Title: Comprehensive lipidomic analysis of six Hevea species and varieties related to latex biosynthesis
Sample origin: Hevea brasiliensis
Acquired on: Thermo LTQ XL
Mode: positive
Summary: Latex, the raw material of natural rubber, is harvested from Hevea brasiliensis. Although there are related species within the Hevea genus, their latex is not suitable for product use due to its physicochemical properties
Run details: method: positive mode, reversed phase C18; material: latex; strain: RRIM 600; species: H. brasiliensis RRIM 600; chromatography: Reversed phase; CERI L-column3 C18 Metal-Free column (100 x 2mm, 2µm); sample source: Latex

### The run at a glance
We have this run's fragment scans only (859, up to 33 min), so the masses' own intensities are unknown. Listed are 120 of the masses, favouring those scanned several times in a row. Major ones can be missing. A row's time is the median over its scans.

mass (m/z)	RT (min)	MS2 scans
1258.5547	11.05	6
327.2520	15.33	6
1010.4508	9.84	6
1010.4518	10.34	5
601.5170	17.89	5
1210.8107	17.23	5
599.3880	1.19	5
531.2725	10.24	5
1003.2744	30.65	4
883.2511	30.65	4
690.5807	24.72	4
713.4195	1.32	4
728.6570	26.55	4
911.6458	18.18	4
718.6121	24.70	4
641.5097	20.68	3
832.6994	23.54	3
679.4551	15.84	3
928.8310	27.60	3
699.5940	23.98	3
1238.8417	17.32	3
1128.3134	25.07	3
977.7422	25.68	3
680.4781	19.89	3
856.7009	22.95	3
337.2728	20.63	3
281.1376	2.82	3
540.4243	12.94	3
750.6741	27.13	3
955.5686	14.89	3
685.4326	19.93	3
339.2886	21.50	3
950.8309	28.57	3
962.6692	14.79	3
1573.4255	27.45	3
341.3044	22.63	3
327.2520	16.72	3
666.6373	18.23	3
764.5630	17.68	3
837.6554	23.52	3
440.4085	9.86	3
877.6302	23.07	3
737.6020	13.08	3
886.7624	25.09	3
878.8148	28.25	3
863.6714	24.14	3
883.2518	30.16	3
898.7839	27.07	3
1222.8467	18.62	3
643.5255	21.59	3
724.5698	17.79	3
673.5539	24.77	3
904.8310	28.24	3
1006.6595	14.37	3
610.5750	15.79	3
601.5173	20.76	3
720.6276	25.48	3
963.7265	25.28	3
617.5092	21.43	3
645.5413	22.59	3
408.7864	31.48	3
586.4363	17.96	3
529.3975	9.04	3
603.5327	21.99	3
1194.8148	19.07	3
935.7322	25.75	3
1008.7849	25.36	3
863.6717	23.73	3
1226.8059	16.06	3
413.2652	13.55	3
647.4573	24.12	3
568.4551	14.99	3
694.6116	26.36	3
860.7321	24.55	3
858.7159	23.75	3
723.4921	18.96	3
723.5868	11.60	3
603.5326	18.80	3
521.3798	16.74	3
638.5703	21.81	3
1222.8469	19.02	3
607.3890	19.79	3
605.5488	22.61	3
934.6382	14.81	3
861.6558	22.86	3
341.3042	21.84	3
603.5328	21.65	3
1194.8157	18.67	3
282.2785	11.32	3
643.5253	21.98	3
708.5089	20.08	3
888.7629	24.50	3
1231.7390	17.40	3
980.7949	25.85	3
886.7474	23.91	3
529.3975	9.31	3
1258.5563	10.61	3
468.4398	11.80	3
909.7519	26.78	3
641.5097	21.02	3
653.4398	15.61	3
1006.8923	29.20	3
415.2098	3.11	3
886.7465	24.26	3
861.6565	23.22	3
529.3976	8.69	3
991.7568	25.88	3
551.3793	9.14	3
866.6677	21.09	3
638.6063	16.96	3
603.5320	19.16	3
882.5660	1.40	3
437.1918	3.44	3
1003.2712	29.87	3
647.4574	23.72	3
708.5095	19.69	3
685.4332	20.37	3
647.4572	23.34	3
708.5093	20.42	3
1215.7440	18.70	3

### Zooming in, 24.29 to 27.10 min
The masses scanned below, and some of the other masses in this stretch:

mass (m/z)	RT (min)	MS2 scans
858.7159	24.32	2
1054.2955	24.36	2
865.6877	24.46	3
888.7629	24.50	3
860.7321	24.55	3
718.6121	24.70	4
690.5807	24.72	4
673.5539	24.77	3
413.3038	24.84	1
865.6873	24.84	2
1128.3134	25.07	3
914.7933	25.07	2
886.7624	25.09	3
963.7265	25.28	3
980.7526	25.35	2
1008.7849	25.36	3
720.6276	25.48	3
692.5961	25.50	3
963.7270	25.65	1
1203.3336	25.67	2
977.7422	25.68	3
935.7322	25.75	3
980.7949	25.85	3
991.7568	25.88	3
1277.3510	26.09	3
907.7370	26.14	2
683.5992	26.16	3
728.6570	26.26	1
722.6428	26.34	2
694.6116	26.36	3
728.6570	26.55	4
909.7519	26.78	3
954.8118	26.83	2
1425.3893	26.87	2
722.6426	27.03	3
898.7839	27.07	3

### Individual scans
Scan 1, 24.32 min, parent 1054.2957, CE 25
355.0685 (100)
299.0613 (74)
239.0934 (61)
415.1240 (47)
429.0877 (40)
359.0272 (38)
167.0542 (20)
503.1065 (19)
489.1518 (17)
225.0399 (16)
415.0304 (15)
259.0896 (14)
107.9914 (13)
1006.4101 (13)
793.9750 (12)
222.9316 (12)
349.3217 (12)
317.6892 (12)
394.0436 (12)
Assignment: Likely siloxane background ion. Estimated probability 0.95.

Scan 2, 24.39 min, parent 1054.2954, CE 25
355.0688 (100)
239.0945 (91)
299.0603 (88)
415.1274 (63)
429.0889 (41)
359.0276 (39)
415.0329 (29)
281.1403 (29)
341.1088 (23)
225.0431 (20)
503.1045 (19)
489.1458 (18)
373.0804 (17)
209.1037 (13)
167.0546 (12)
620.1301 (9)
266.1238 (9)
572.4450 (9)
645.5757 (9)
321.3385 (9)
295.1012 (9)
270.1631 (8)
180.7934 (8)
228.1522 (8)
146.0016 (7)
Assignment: Likely siloxane background ion. Estimated probability 0.95.

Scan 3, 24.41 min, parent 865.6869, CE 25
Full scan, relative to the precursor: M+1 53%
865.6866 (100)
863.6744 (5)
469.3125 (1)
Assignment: Tentative composition C53H94NaO7+. This ion alone may not settle the call.

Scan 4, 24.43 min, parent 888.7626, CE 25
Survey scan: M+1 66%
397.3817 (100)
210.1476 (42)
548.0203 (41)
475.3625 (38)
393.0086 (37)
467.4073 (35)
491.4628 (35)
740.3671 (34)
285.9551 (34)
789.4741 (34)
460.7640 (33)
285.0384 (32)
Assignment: Tentative composition C55H102NO7+. A better scan would help confirm this.

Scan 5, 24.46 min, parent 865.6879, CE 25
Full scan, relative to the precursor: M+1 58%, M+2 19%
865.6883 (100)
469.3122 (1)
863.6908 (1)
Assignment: Tentatively CCCCCCCCCCCCCCCCCC(=O)OCC1OC(OC2CCC3(C)C(=CCC4C3CCC3(C)C(C(C)CCC(CC)C(C)C)CCC43)C2)C(O)C(O)C1O or a related isomer (C53H94O7, [M+Na]+). Estimated probability 0.58.
Chance of each structure for C53H94O7 [M+Na]+:
  CCCCCCCCCCCCCCCCCC(=O)OCC1OC(OC2CCC3(C)C(=CCC4C3CCC3(C)C(C(C)CCC(CC)C(C)C)CCC43)C2)C(O)C(O)C1O, p=0.19
  not listed, p=0.81

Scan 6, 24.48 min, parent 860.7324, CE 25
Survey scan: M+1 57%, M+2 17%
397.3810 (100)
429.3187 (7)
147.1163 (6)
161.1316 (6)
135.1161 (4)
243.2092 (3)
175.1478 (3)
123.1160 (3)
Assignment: CCCCCCCCCCCCCCCCCC(=O)OCC1OC(OC2CCC3(C)C(=CCC4C3CCC3(C)C(C(C)CCC(CC)C(C)C)CCC43)C2)C(O)C(O)C1O or a close isomer (C53H94O7, [M+NH4]+). Estimated probability 0.95. Class: Steroids and steroid derivatives.
Assigned peaks:
  429.3187 = C24H45O6+
  397.3810 = C29H49+
  161.1316 = C12H17+
  147.1163 = C11H15+
Chance of each structure for C53H94O7 [M+NH4]+:
  CCCCCCCCCCCCCCCCCC(=O)OCC1OC(OC2CCC3(C)C(=CCC4C3CCC3(C)C(C(C)CCC(CC)C(C)C)CCC43)C2)C(O)C(O)C1O, p=0.17
  CCCCCCCCCCCCCCCCCC(=O)OC1C(CO)OC(OC2CCC3(C)C(=CCC4C3CCC3(C)C(C(C)CCC(CC)C(C)C)CCC43)C2)C(O)C1O (in silico), p=0.03
  not listed, p=0.80

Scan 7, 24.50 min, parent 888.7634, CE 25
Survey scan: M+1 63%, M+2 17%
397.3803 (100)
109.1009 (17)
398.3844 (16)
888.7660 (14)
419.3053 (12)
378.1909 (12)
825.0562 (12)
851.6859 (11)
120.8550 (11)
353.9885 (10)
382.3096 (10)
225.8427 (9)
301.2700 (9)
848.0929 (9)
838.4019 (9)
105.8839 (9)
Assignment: Likely CCCCCCCCCCCCCCCCCCCC(=O)OCC1OC(OC2CCC3(C)C(=CCC4C3CCC3(C)C(C(C)CCC(CC)C(C)C)CCC43)C2)C(O)C(O)C1O or a close isomer (C55H98O7, [M+NH4]+). Estimated probability 0.89.
Assigned peaks:
  888.7660 = C55H102NO7+ precursor
  397.3803 = C29H49+
  382.3096 = C26H40NO+
  109.1009 = C8H13+
Chance of each structure for C55H98O7 [M+NH4]+:
  CCCCCCCCCCCCCCCCCCCC(=O)OCC1OC(OC2CCC3(C)C(=CCC4C3CCC3(C)C(C(C)CCC(CC)C(C)C)CCC43)C2)C(O)C(O)C1O, p=0.31
  CCCCCCCCCCCCCCCCCCCC(=O)OC1C(CO)OC(OC2CCC3(C)C(=CCC4C3CCC3(C)C(C(C)CCC(CC)C(C)C)CCC43)C2)C(O)C1O, p=0.22
  not listed, p=0.47

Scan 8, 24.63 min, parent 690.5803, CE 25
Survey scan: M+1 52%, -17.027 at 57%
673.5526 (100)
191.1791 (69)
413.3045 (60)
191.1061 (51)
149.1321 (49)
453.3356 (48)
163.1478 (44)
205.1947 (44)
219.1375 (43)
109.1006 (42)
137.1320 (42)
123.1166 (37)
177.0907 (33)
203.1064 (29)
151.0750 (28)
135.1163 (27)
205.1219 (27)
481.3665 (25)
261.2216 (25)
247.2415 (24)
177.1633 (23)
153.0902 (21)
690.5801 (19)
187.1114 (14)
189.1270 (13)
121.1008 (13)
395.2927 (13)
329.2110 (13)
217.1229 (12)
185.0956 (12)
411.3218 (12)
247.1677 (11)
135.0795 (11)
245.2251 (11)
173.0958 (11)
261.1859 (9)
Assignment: C46H76NO3+; most likely C46H72O3 as [M+NH4]+. No structure assigned. Estimated probability 0.81. Class: Prenol lipids.
Assigned peaks:
  690.5801 = C46H76NO3+ precursor
  673.5526 = C46H73O3+ (NH3 lost)
  481.3665 = C32H49O3+
  395.2927 = C27H39O2+
  247.2415 = C18H31+
  247.1677 = C16H23O2+
  245.2251 = C18H29+
  219.1375 = C14H19O2+
  205.1947 = C15H25+
  205.1219 = C13H17O2+
  203.1064 = C13H15O2+
  191.1791 = C14H23+
  191.1061 = C12H15O2+
  189.1270 = C13H17O+
  187.1114 = C13H15O+
  185.0956 = C13H13O+
  177.1633 = C13H21+
  177.0907 = C11H13O2+
  173.0958 = C12H13O+
  163.1478 = C12H19+
  153.0902 = C9H13O2+
  151.0750 = C9H11O2+
  149.1321 = C11H17+
  137.1320 = C10H17+
  135.1163 = C10H15+
  135.0795 = C9H11O+
  123.1166 = C9H15+
  121.1008 = C9H13+
  109.1006 = C8H13+
Chance of each structure for C46H72O3 [M+NH4]+:
  CCCCCC=CCC=CCCCCCCCC(=O)Oc1cc2c(c(C)c1C)OC(C)(CCC=C(C)CCC=C(C)CCC=C(C)C)CC2 (in silico), p=0.11
  CCCCCC=CCC=CCCCCCCCC(=O)Oc1cc(C)c2c(c1C)CCC(C)(CCC=C(C)CCC=C(C)CCC=C(C)C)O2 (in silico), p=0.04
  not listed, p=0.85

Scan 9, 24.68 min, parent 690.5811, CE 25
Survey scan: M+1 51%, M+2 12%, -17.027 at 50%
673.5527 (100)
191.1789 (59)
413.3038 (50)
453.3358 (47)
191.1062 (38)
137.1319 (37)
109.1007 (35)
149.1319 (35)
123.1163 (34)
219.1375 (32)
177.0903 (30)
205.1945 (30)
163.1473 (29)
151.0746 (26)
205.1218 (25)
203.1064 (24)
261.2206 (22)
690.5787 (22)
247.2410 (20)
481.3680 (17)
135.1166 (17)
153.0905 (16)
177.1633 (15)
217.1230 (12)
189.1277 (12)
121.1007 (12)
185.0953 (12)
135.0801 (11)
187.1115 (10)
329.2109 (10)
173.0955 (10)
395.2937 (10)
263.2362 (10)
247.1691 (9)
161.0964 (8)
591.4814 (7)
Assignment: C46H76NO3+; most likely C46H72O3 as [M+NH4]+. No structure assigned. Estimated probability 0.81. Class: Prenol lipids.
Assigned peaks:
  690.5787 = C46H76NO3+ precursor
  673.5527 = C46H73O3+ (NH3 lost)
  413.3038 = C27H41O3+
  395.2937 = C27H39O2+
  263.2362 = C18H31O+
  261.2206 = C18H29O+
  247.2410 = C18H31+
  219.1375 = C14H19O2+
  205.1945 = C15H25+
  205.1218 = C13H17O2+
  203.1064 = C13H15O2+
  191.1789 = C14H23+
  191.1062 = C12H15O2+
  187.1115 = C13H15O+
  185.0953 = C13H13O+
  177.1633 = C13H21+
  177.0903 = C11H13O2+
  173.0955 = C12H13O+
  163.1473 = C12H19+
  153.0905 = C9H13O2+
  151.0746 = C9H11O2+
  149.1319 = C11H17+
  137.1319 = C10H17+
  135.1166 = C10H15+
  135.0801 = C9H11O+
  123.1163 = C9H15+
  121.1007 = C9H13+
  109.1007 = C8H13+
Chance of each structure for C46H72O3 [M+NH4]+:
  CCCCCC=CCC=CCCCCCCCC(=O)Oc1cc2c(c(C)c1C)OC(C)(CCC=C(C)CCC=C(C)CCC=C(C)C)CC2 (in silico), p=0.11
  CCCCCC=CCC=CCCCCCCCC(=O)Oc1cc(C)c2c(c1C)CCC(C)(CCC=C(C)CCC=C(C)CCC=C(C)C)O2 (in silico), p=0.04
  not listed, p=0.85

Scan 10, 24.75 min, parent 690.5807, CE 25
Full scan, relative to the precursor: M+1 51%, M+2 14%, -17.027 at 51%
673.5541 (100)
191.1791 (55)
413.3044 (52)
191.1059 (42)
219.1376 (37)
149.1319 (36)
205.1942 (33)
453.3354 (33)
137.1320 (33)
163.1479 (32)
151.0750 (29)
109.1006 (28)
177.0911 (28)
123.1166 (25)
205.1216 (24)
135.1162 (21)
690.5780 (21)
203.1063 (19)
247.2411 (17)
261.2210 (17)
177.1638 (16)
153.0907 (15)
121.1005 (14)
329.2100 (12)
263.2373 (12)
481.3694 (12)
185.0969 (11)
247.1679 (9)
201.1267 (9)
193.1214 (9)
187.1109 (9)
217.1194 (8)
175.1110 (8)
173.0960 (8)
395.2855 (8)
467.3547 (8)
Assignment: C46H76NO3+; most likely C46H72O3 as [M+NH4]+. No structure assigned. Estimated probability 0.80. Class: Prenol lipids.
Assigned peaks:
  690.5780 = C46H76NO3+ precursor
  673.5541 = C46H73O3+ (NH3 lost)
  453.3354 = C30H45O3+
  329.2100 = C21H29O3+
  247.2411 = C18H31+
  247.1679 = C16H23O2+
  219.1376 = C14H19O2+
  205.1942 = C15H25+
  205.1216 = C13H17O2+
  203.1063 = C13H15O2+
  201.1267 = C14H17O+
  193.1214 = C12H17O2+
  191.1791 = C14H23+
  191.1059 = C12H15O2+
  187.1109 = C13H15O+
  177.1638 = C13H21+
  175.1110 = C12H15O+
  173.0960 = C12H13O+
  163.1479 = C12H19+
  153.0907 = C9H13O2+
  151.0750 = C9H11O2+
  149.1319 = C11H17+
  137.1320 = C10H17+
  135.1162 = C10H15+
  123.1166 = C9H15+
  121.1005 = C9H13+
  109.1006 = C8H13+
Chance of each structure for C46H72O3 [M+NH4]+:
  CCCCCC=CCC=CCCCCCCCC(=O)Oc1cc2c(c(C)c1C)OC(C)(CCC=C(C)CCC=C(C)CCC=C(C)C)CC2 (in silico), p=0.11
  CCCCCC=CCC=CCCCCCCCC(=O)Oc1cc(C)c2c(c1C)CCC(C)(CCC=C(C)CCC=C(C)CCC=C(C)C)O2 (in silico), p=0.04
  not listed, p=0.85

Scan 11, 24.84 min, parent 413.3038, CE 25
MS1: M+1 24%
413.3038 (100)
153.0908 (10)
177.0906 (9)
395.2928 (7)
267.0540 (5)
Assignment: Tentative composition C27H41O3+. Estimated probability 0.90.
Assigned peaks:
  413.3038 = C27H41O3+ precursor
  395.2928 = C27H39O2+ (H2O lost)
  177.0906 = C11H13O2+
  153.0908 = C9H13O2+
Chance of each structure for C27H40O3 [M+H]+:
  Sargachromanol C, CC(C)=CCC(O)C(C)=CCCC(C)=CCCC1(C)CCc2cc(O)cc(C)c2O1, p=0.07
  CC(C)=CC(O)CC(C)=CCCC(C)=CCCC1(C)CCc2cc(O)cc(C)c2O1, p=0.06
  not listed, p=0.87

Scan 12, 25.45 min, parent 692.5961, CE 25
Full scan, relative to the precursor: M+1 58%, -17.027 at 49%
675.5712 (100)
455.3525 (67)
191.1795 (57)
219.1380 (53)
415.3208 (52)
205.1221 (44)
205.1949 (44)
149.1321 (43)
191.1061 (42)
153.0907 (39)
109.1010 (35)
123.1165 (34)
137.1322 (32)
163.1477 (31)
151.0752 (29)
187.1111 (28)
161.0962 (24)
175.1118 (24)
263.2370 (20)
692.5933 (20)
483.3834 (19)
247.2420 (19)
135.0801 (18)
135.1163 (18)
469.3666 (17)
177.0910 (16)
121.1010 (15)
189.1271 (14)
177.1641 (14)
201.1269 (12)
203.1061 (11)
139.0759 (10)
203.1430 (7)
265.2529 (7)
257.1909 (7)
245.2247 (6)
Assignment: C46H78NO3+; most likely C46H74O3 as [M+NH4]+. No structure assigned. Estimated probability 0.92.
Assigned peaks:
  692.5933 = C46H78NO3+ precursor
  469.3666 = C31H49O3+
  245.2247 = C18H29+
  205.1949 = C15H25+
  205.1221 = C13H17O2+
  203.1061 = C13H15O2+
  201.1269 = C14H17O+
  191.1061 = C12H15O2+
  189.1271 = C13H17O+
  187.1111 = C13H15O+
  177.0910 = C11H13O2+
  175.1118 = C12H15O+
  163.1477 = C12H19+
  161.0962 = C11H13O+
  153.0907 = C9H13O2+
  151.0752 = C9H11O2+
  149.1321 = C11H17+
  137.1322 = C10H17+
  135.1163 = C10H15+
  135.0801 = C9H11O+
  123.1165 = C9H15+
  121.1010 = C9H13+
  109.1010 = C8H13+
Chance of each structure for C46H74O3 [M+NH4]+:
  CCCCCCCCC=CCCCCCCCC(=O)Oc1cc2c(c(C)c1C)OC(C)(CCC=C(C)CCC=C(C)CCC=C(C)C)CC2 (in silico), p=0.17
  CCCCCCCCC=CCCCCCCCC(=O)Oc1cc(C)c2c(c1C)CCC(C)(CCC=C(C)CCC=C(C)CCC=C(C)C)O2 (in silico), p=0.04
  not listed, p=0.79

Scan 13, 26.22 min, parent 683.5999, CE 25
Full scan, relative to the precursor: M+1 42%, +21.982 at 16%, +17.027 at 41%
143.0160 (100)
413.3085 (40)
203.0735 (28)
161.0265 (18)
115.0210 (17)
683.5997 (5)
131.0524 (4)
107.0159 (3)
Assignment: Tentatively octadecyl 3-(3-octadecoxy-3-oxopropyl)sulfanylpropanoate, CCCCCCCCCCCCCCCCCCOC(=O)CCSCCC(=O)OCCCCCCCCCCCCCCCCCC or a related isomer (C42H82O4S, [M+H]+). Estimated probability 0.60.
Assigned peaks:
  683.5997 = C42H83O4S+ precursor
  203.0735 = C9H15O3S+
  161.0265 = C6H9O3S+
  143.0160 = C6H7O2S+
  131.0524 = C6H11OS+
  115.0210 = C5H7OS+

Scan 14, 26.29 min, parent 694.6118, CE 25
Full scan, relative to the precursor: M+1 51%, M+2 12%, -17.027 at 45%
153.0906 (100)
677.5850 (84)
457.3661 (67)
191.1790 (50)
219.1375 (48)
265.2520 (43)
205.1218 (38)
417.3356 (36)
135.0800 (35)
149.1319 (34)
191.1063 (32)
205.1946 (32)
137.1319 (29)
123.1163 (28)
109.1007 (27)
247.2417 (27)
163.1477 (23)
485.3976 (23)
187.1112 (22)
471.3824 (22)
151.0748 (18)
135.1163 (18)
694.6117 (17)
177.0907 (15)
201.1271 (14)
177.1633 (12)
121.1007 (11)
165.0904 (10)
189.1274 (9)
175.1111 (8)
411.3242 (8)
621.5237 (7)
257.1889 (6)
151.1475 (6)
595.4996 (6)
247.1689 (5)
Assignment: C46H80NO3+; most likely C46H76O3 as [M+NH4]+. No structure assigned. Estimated probability 0.91. Class: Prenol lipids.
Assigned peaks:
  694.6117 = C46H80NO3+ precursor
  677.5850 = C46H77O3+ (NH3 lost)
  485.3976 = C32H53O3+
  471.3824 = C31H51O3+
  457.3661 = C30H49O3+
  411.3242 = C28H43O2+
  265.2520 = C18H33O+
  257.1889 = C18H25O+
  247.2417 = C18H31+
  247.1689 = C16H23O2+
  219.1375 = C14H19O2+
  205.1946 = C15H25+
  205.1218 = C13H17O2+
  201.1271 = C14H17O+
  191.1790 = C14H23+
  191.1063 = C12H15O2+
  189.1274 = C13H17O+
  187.1112 = C13H15O+
  177.1633 = C13H21+
  177.0907 = C11H13O2+
  175.1111 = C12H15O+
  165.0904 = C10H13O2+
  163.1477 = C12H19+
  153.0906 = C9H13O2+
  151.1475 = C11H19+
  151.0748 = C9H11O2+
  149.1319 = C11H17+
  137.1319 = C10H17+
  135.1163 = C10H15+
  135.0800 = C9H11O+
  123.1163 = C9H15+
  121.1007 = C9H13+
  109.1007 = C8H13+
Chance of each structure for C46H76O3 [M+NH4]+:
  CCCCCCCCCCCCCCCCCC(=O)Oc1cc2c(c(C)c1C)OC(C)(CCC=C(C)CCC=C(C)CCC=C(C)C)CC2 (in silico), p=0.11
  not listed, p=0.89

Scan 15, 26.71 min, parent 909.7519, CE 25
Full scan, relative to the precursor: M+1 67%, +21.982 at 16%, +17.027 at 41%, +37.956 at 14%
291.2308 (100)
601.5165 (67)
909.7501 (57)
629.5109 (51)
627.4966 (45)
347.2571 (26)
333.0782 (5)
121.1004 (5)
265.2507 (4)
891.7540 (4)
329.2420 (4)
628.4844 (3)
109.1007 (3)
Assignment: C58H101O7+; most likely C58H100O7 as [M+H]+. No structure assigned. Estimated probability 0.94. Class: Glycerolipids.
Assigned peaks:
  909.7501 = C58H101O7+ precursor
  629.5109 = C40H69O5+
  627.4966 = C40H67O5+
  601.5165 = C39H69O4+
  347.2571 = C22H35O3+
  291.2308 = C19H31O2+
  265.2507 = C18H33O+
  121.1004 = C9H13+
Chance of each structure for C58H100O7 [M+H]+:
  CCCCCC=CCC=CCCCCCCCC(=O)OC(COC(=O)CCCCCCCC=CCCCCCCCC)COC(=O)CCCCCCCCc1oc(CCCCC)cc1C (in silico), p=0.17
  not listed, p=0.83

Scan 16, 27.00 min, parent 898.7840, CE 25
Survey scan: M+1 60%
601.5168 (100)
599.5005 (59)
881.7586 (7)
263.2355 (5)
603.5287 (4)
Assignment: [M+NH4]+ of TG 54:5, C57H100O6 (rule-based lipid annotation).
Assigned peaks:
  601.5168 = C39H69O4+
  599.5005 = C39H67O4+
  263.2355 = C18H31O+

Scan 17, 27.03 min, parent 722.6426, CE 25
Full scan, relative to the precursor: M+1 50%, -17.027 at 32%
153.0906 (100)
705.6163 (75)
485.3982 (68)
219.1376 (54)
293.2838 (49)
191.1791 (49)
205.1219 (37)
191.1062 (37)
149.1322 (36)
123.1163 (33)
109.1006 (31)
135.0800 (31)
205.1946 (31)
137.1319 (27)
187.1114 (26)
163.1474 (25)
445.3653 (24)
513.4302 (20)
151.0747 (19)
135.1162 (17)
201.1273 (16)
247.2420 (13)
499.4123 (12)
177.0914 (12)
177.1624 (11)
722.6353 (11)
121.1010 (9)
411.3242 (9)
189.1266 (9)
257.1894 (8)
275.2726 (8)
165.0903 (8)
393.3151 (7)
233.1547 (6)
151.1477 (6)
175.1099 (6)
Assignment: C48H84NO3+; most likely C48H80O3 as [M+NH4]+. No structure assigned. Estimated probability 0.95.
Assigned peaks:
  722.6353 = C48H84NO3+ precursor
  705.6163 = C48H81O3+ (NH3 lost)
  499.4123 = C33H55O3+
  445.3653 = C29H49O3+
  411.3242 = C28H43O2+
  275.2726 = C20H35+
  257.1894 = C18H25O+
  219.1376 = C14H19O2+
  205.1946 = C15H25+
  205.1219 = C13H17O2+
  201.1273 = C14H17O+
  191.1791 = C14H23+
  191.1062 = C12H15O2+
  189.1266 = C13H17O+
  187.1114 = C13H15O+
  177.1624 = C13H21+
  175.1099 = C12H15O+
  165.0903 = C10H13O2+
  163.1474 = C12H19+
  153.0906 = C9H13O2+
  151.1477 = C11H19+
  151.0747 = C9H11O2+
  149.1322 = C11H17+
  137.1319 = C10H17+
  135.1162 = C10H15+
  135.0800 = C9H11O+
  123.1163 = C9H15+
  121.1010 = C9H13+
  109.1006 = C8H13+

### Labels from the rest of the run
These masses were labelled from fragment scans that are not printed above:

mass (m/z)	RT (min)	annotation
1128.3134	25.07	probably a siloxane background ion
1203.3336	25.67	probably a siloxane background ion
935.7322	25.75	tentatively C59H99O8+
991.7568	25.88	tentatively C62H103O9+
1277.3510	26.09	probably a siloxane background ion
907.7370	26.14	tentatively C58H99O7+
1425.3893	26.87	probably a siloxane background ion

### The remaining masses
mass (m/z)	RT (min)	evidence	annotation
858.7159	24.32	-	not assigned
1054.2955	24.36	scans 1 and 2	probably a siloxane background ion
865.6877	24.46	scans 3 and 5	tentatively CCCCCCCCCCCCCCCCCC(=O)OCC1OC(OC2CCC3(C)C(=CCC4C3CCC3(C)C(C(C)CCC(CC)C(C)C)CCC43)C2)C(O)C(O)C1O or an isomer, C53H94O7 [M+Na]+
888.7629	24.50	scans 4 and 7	likely CCCCCCCCCCCCCCCCCCCC(=O)OCC1OC(OC2CCC3(C)C(=CCC4C3CCC3(C)C(C(C)CCC(CC)C(C)C)CCC43)C2)C(O)C(O)C1O or an isomer, C55H98O7 [M+NH4]+
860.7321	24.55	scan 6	CCCCCCCCCCCCCCCCCC(=O)OCC1OC(OC2CCC3(C)C(=CCC4C3CCC3(C)C(C(C)CCC(CC)C(C)C)CCC43)C2)C(O)C(O)C1O or an isomer, C53H94O7 [M+NH4]+
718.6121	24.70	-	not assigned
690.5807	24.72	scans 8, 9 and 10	probably C46H72O3 [M+NH4]+
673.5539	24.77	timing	probably [M+H]+ of the molecule that gives 690.5807 (C46H72O3)
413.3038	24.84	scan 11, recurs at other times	tentatively C27H41O3+ (perhaps background, or a peak's tail)
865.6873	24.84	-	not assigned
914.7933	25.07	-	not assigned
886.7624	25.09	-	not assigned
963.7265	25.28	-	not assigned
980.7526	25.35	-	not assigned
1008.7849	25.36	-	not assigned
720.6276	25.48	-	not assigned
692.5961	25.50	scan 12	probably C46H74O3 [M+NH4]+
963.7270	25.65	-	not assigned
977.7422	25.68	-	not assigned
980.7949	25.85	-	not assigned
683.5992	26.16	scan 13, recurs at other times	tentatively octadecyl 3-(3-octadecoxy-3-oxopropyl)sulfanylpropanoate or an isomer, C42H82O4S [M+H]+, usually a lab contaminant (perhaps background, or a peak's tail)
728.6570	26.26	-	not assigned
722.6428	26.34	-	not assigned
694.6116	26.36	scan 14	probably C46H76O3 [M+NH4]+
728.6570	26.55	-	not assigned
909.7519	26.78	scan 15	probably C58H100O7 [M+H]+
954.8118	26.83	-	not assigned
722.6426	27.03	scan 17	probably C48H80O3 [M+NH4]+
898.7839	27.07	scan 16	TG 54:5, C57H100O6 [M+NH4]+

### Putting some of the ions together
- At 24.72 min, 2 masses probably come from one molecule, C46H72O3: 690.5807 [M+NH4]+ and 673.5539 [M+H]+.